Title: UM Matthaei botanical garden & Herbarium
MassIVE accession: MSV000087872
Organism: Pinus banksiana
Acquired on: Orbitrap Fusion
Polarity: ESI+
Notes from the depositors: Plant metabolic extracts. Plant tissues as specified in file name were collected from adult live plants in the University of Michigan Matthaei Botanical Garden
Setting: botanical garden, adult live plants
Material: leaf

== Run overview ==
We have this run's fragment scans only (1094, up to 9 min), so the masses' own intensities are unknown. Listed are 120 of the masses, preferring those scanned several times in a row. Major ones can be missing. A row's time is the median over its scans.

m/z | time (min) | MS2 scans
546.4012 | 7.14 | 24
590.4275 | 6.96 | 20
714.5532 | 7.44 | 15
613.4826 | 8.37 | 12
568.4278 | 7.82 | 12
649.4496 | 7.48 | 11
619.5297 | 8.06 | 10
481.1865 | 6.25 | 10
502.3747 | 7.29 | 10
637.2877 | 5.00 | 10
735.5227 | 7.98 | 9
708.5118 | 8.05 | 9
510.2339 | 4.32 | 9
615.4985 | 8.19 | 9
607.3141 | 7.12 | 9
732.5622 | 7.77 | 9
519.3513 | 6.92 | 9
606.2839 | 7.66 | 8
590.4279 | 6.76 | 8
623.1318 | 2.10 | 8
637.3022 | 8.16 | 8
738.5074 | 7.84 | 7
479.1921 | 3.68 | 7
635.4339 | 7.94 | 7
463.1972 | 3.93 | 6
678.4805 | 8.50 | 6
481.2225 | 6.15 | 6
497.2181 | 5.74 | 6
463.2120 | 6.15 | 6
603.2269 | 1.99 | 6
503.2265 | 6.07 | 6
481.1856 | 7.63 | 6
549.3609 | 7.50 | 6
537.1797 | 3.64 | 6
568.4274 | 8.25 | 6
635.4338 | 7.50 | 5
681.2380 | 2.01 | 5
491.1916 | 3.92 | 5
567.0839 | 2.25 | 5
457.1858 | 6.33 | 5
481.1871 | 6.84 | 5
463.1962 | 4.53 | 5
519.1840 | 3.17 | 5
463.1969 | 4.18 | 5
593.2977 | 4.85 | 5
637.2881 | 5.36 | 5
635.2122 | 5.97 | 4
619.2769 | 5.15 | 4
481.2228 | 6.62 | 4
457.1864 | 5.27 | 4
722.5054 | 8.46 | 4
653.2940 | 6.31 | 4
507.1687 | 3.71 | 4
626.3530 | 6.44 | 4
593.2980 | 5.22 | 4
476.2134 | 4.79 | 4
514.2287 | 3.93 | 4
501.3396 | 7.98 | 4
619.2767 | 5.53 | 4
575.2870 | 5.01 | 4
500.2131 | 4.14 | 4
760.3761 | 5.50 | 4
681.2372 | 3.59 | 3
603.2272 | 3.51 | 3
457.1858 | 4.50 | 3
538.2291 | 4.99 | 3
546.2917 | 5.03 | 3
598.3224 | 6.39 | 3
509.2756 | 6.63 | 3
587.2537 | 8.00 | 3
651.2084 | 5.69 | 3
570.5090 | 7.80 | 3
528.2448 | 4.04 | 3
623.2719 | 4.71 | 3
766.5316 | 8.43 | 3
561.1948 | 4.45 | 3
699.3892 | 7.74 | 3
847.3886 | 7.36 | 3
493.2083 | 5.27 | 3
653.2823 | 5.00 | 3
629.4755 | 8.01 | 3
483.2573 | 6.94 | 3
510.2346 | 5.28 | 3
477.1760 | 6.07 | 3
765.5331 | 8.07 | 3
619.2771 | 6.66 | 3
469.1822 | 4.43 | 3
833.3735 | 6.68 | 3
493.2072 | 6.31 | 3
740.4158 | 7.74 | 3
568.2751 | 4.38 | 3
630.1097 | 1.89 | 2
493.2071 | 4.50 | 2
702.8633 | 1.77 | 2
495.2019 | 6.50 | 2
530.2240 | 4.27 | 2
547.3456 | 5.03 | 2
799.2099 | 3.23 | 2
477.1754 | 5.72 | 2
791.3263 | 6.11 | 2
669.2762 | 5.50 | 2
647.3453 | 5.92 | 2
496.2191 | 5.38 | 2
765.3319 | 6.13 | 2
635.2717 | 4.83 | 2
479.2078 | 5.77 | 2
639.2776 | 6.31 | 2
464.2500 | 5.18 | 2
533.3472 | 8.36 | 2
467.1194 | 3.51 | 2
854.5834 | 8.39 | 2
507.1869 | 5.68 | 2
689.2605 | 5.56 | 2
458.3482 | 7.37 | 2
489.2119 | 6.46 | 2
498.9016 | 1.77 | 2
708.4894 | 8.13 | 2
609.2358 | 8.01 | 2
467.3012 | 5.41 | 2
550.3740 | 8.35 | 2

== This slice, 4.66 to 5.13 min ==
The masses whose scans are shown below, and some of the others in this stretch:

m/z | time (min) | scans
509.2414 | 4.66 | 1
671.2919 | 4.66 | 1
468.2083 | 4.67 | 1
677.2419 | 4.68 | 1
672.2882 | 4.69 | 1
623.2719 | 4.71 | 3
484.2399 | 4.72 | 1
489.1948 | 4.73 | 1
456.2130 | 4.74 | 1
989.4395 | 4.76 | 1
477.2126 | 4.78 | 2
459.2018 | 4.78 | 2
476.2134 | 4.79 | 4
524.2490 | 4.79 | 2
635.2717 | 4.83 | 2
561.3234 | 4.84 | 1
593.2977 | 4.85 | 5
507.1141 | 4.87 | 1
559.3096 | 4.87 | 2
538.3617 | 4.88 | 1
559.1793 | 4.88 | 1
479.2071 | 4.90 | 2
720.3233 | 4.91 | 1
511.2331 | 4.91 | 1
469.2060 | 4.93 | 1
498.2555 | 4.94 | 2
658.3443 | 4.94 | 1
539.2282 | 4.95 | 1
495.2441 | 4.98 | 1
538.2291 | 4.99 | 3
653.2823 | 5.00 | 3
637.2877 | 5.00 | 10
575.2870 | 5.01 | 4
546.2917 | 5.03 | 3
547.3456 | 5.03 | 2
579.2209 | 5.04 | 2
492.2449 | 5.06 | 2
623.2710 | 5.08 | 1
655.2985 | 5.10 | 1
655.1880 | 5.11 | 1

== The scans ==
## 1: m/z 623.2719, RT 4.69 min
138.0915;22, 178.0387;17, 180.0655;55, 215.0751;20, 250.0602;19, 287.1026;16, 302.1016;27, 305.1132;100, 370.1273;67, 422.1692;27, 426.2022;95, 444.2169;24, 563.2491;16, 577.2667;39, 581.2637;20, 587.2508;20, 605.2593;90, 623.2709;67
Neutral losses: 2 H2O to 587.2508, C2H2O to 581.2637, CH2O2 to 577.2667, C2H4O2 to 563.2491. Fragments: 605.2593 C32H37N4O8+, 426.2022 C23H28N3O5+, 305.1132 C15H17N2O5+, 180.0655 C9H10NO3+. Ion C32H39N4O9+, likely [M+H]+ of C32H38N4O9; structure open.

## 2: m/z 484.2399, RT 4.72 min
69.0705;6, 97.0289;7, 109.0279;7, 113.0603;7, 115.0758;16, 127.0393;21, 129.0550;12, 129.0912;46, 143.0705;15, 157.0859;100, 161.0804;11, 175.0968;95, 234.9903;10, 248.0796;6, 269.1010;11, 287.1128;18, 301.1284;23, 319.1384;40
Ion C20H38NO12+, likely [M+NH4]+ of C20H34O12; structure open. A better scan would help confirm this.
Possible structures for C20H34O12 [M+NH4]+ (probability):
0.08 CCCCCC=CC(=O)OC1OC(CO)C(O)C(O)C1OC1OC(CO)C(O)C(O)C1O (in silico)
0.05 CCC=CCCCC(=O)OC1OC(COC2OC(CO)C(O)C(O)C2O)C(O)C(O)C1O (in silico)
0.03 CC(C)C1C=CC(C)(OC2OC(CO)C(OC3OC(CO)C(O)C(O)C3O)C(O)C2O)O1
0.84 none of these

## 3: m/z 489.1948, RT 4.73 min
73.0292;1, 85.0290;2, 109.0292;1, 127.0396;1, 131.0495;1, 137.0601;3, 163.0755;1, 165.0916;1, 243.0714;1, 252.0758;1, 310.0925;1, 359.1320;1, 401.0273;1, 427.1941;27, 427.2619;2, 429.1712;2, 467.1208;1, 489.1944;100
Elutes with scan 2, and together they fit one molecule, C20H34O12, as [M+NH4]+ there and [M+Na]+ here. Going by this scan only: Tentative composition C22H33O12+. A better scan would help confirm this.

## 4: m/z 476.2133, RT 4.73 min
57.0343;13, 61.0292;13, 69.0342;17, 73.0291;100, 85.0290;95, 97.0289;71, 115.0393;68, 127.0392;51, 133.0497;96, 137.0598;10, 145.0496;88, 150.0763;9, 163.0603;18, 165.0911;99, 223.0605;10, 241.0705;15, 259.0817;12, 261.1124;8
Assigned product ions: 133.0497 C5H9O4+, 73.0291 C3H5O2+. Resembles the [M+NH4]+ spectrum of Glucopyranoside, 2-phenylethyl 2-O-beta-D-xylopyranosyl- (OCC1OC(OCCc2ccccc2)C(OC2OCC(O)C(O)C2O)C(O)C1O, m/z 434.2021); the precursor differs by +C2H2O. Ion C21H34NO11+, neutral C21H30O11. Treat the relationship as a lead only.

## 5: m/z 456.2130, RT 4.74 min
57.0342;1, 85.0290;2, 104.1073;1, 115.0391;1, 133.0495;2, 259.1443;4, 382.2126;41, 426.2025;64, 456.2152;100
Neutral losses: CH2O to 426.2025, C2H2O3 to 382.2126. Tentative composition C24H30N3O6+. A better scan would help confirm this.

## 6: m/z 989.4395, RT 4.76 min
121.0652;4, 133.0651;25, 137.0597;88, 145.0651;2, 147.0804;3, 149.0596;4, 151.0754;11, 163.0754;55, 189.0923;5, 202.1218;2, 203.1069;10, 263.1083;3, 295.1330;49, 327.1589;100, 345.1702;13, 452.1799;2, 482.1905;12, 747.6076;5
Tentative composition C45H74KO21+. This ion alone may not settle the call.

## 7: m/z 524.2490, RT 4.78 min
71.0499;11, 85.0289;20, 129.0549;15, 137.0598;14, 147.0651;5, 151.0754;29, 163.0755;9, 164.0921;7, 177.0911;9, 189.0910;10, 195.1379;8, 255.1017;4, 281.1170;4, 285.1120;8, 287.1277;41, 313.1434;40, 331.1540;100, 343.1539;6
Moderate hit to Icariside E4, COc1cc(C2Oc3c(OC)cc(CCCO)cc3C2CO)ccc1OC1OC(C)C(O)C(O)C1O; C26H34O10 as [M+NH4]+. The formula is firmer than the structure. Compound class: Phenylpropanoids and polyketides / 2-arylbenzofuran flavonoids.

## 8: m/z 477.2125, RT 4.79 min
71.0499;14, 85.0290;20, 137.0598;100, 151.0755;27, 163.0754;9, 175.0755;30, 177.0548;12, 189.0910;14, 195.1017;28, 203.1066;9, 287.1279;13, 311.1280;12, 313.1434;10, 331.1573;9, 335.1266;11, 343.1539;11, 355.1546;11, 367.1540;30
Fragments: 367.1540 C22H23O5+, 137.0598 C8H9O2+. Ion C25H33O9+, likely [M+H]+ of C25H32O9; structure open.

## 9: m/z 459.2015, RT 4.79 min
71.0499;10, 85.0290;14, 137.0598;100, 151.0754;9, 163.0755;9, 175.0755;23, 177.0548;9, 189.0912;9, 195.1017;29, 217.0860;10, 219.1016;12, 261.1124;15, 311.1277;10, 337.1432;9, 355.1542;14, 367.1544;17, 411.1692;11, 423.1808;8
Elutes with scan 8, and the two masses fit one molecule, C25H32O9, as [M+H]+ there and [M+H-H2O]+ here. The ion is then C25H31O8+.

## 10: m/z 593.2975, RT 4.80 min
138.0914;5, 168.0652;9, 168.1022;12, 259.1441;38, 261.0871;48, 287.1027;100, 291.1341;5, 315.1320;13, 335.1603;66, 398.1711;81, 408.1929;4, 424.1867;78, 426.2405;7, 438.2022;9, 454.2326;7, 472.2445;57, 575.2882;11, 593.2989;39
Neutral losses: H2O to 575.2882. Fragments: 472.2445 C25H34N3O6+, 424.1867 C23H26N3O5+, 398.1711 C21H24N3O5+, 335.1603 C17H23N2O5+, 287.1027 C15H15N2O4+, 261.0871 C13H13N2O4+. Tentative composition C32H41N4O7+.

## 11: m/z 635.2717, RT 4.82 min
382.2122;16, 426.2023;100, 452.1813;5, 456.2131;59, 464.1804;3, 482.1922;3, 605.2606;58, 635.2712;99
Neutral losses: CH2O to 605.2606. Ion C33H39N4O9+, likely [M+H]+ of C33H38N4O9; structure open. A better scan would help confirm this.

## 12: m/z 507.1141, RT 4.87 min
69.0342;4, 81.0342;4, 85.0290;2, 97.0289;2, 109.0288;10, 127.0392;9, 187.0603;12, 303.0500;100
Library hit: Quercetin-3-O-glucosyl-6''-acetate; C23H22O13; [M+H]+; CC(=O)OCC1OC(Oc2c(-c3ccc(O)c(O)c3)oc3cc(O)cc(O)c3c2=O)C(O)C(O)C1O. Isomers are not excluded. Belongs to Phenylpropanoids and polyketides / Flavonoids.

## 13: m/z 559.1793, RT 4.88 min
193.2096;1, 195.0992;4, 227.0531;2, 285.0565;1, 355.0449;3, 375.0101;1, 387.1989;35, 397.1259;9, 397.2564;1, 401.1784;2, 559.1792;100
Neutral losses: C6H10O5 to 397.1259. Tentative composition C28H31O12+. A better scan would help confirm this.

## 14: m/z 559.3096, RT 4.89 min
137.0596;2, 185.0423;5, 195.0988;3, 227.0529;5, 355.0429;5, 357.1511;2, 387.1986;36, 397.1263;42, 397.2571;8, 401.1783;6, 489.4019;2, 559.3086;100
Neutral losses: C6H10O5 to 397.2571. Tentative composition C26H48NaO11+. A better scan would help confirm this.

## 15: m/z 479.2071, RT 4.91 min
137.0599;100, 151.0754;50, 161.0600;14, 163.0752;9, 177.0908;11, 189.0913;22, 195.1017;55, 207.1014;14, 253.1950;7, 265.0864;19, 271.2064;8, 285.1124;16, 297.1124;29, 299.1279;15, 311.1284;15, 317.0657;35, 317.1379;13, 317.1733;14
Fragment formulas: 195.1017 C11H15O3+, 137.0599 C8H9O2+. Tentative composition C28H31O7+.

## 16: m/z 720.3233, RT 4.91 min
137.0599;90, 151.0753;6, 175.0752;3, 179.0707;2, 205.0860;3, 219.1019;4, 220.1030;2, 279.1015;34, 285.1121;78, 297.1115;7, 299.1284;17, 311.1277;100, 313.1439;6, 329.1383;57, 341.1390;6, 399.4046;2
Assigned product ions: 329.1383 C19H21O5+, 311.1277 C19H19O4+, 299.1284 C18H19O4+, 285.1121 C17H17O4+, 279.1015 C18H15O3+, 137.0599 C8H9O2+. Ion C36H50NO14+, likely [M+NH4]+ of C36H46O14; structure open.

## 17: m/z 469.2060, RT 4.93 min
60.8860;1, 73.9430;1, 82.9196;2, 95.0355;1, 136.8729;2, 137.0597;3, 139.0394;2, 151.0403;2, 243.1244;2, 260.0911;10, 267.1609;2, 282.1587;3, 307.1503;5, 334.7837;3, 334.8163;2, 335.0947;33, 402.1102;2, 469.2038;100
Ion C21H34NaO10+, likely [M+Na]+ of C21H34O10; structure open. A better scan would help confirm this.

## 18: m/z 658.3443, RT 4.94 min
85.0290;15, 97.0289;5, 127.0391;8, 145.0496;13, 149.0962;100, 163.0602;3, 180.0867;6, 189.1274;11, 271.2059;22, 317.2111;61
Assigned ions: 317.2111 C20H29O3+, 149.0962 C10H13O+. Ion C32H52NO13+, likely [M+NH4]+ of C32H48O13; structure open. Likely class: Prenol lipids.

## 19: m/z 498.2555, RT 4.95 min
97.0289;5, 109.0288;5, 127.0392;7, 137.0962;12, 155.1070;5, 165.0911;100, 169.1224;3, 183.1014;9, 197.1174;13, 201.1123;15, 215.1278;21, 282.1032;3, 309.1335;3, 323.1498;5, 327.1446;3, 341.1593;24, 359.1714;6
Fragments with one fitting formula: 137.0962 C9H13O+, 127.0392 C6H7O3+. No formula scored well. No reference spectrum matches.

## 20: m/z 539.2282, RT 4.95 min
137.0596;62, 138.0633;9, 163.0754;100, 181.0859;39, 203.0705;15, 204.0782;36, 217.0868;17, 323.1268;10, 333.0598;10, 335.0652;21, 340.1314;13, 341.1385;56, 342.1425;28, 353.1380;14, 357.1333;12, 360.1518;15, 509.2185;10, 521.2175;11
Peaks explained: 341.1385 C20H21O5+, 217.0868 C13H13O3+, 203.0705 C12H11O3+, 181.0859 C10H13O3+, 163.0754 C10H11O2+, 137.0596 C8H9O2+. The ion is C30H35O9+.

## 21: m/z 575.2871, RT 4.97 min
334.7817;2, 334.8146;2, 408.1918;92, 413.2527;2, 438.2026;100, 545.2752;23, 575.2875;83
Neutral losses: CH2O to 545.2752. Tentative composition C32H39N4O6+.

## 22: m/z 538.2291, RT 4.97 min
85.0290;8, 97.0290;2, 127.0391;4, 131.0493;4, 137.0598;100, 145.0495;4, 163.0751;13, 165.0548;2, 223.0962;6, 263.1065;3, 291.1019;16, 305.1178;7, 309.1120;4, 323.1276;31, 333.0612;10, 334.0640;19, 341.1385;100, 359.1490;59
Assigned ions: 359.1490 C20H23O6+, 341.1385 C20H21O5+, 137.0598 C8H9O2+. [M+NH4]+ of C26H32O11; a weak lead is Matairesinoside, COc1cc(CC2COC(=O)C2Cc2ccc(OC3OC(CO)C(O)C(O)C3O)c(OC)c2)ccc1O or something close to it. Likely class: Lignan glycosides.

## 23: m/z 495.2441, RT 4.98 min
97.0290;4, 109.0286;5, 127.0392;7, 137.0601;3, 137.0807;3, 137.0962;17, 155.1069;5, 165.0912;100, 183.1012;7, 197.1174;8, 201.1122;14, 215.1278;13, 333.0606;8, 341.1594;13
Formula candidates: C22H39O12+, score 0.83. The first would be C22H38O12 as [M+H]+. Under C22H39O12+: assigned ions: 215.1278 C11H19O4+, 201.1122 C10H17O4+, 165.0912 C10H13O2+, 137.0962 C9H13O+. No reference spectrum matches.

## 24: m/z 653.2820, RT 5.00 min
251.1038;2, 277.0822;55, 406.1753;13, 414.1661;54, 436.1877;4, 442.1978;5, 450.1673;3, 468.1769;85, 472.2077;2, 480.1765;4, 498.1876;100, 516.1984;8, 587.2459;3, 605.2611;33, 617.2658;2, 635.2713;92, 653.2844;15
Neutral losses: H2O to 635.2713. Tentative composition C33H41N4O10+. This ion alone may not settle the call.

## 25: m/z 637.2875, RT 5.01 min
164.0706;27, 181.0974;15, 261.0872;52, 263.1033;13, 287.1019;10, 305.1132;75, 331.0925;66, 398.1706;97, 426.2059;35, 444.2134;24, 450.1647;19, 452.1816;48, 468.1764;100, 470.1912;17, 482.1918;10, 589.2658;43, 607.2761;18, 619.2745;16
Neutral losses: CH2O to 607.2761. Tentative composition C33H41N4O9+. This ion alone may not settle the call.

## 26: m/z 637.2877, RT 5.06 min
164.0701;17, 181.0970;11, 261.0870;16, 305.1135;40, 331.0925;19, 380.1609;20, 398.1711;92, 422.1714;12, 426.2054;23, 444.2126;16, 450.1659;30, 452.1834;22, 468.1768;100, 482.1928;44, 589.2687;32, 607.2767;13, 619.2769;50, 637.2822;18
Neutral losses: H2O to 619.2769, CH2O to 607.2767. Tentative composition C33H41N4O9+.

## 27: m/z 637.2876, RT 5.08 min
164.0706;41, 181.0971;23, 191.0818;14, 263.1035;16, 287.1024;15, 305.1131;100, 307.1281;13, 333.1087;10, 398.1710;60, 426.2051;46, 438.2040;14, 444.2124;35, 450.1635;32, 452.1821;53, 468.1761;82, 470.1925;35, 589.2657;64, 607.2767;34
Neutral losses: CH2O to 607.2767. Tentative composition C33H41N4O9+. A better scan would help confirm this.

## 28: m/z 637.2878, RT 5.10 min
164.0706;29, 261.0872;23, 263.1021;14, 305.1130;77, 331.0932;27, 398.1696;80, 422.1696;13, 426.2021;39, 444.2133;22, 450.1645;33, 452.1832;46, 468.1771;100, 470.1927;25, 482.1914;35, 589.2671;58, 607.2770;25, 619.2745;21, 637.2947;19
Neutral losses: CH2O to 607.2770. Ion C33H41N4O9+, likely [M+H]+ of C33H40N4O9; structure open. A better scan would help confirm this.

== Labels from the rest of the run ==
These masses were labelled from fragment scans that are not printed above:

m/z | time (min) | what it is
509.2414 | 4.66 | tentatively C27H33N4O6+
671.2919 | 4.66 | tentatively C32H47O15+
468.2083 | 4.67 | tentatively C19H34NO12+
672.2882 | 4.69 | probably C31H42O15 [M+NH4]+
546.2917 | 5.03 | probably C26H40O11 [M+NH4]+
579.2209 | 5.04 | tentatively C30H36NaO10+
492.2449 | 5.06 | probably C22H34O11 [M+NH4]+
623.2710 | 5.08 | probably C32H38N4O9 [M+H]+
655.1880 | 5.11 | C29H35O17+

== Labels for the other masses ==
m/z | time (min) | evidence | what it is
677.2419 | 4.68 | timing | probably [M+Na]+ of the molecule that gives 672.2882 (C31H42O15)
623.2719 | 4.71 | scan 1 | probably C32H38N4O9 [M+H]+
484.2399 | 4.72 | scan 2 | probably C20H34O12 [M+NH4]+
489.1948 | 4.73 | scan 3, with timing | tentatively C22H33O12+, though it may just be [M+Na]+ of the molecule that gives 484.2399 (C20H34O12)
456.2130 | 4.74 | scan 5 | tentatively C24H30N3O6+
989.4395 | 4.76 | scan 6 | tentatively C45H74KO21+
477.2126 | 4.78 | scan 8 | probably C25H32O9 [M+H]+
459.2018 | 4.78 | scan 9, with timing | probably [M+H-H2O]+ of the molecule that gives 477.2126 (C25H32O9)
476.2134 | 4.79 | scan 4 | probably C21H30O11 [M+NH4]+
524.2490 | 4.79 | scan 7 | tentatively Icariside E4 or an isomer, C26H34O10 [M+NH4]+
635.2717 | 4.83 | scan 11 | probably C33H38N4O9 [M+H]+
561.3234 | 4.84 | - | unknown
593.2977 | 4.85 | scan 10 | tentatively C32H41N4O7+
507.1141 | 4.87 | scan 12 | putatively Quercetin-3-O-glucosyl-6''-acetate or an isomer, C23H22O13 [M+H]+
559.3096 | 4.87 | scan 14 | tentatively C26H48NaO11+
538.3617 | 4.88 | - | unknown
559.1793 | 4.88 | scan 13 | tentatively C28H31O12+
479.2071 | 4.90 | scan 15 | tentatively C28H31O7+
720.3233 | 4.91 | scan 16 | probably C36H46O14 [M+NH4]+
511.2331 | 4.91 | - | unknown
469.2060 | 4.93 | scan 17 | probably C21H34O10 [M+Na]+
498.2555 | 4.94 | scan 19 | unknown
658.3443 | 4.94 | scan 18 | probably C32H48O13 [M+NH4]+
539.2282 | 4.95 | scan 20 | C30H35O9+
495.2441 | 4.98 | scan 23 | unknown
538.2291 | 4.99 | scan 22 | tentatively Matairesinoside or an isomer, C26H32O11 [M+NH4]+
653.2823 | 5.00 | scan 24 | tentatively C33H41N4O10+
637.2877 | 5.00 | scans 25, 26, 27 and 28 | probably C33H40N4O9 [M+H]+
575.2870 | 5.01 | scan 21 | tentatively C32H39N4O6+
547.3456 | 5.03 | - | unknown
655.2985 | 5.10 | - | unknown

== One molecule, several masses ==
- At 4.69 min, 2 masses probably come from one molecule, C31H42O15: 672.2882 [M+NH4]+ and 677.2419 [M+Na]+.
- At 4.78 min, 2 masses probably come from one molecule, C25H32O9: 477.2126 [M+H]+ and 459.2018 [M+H-H2O]+.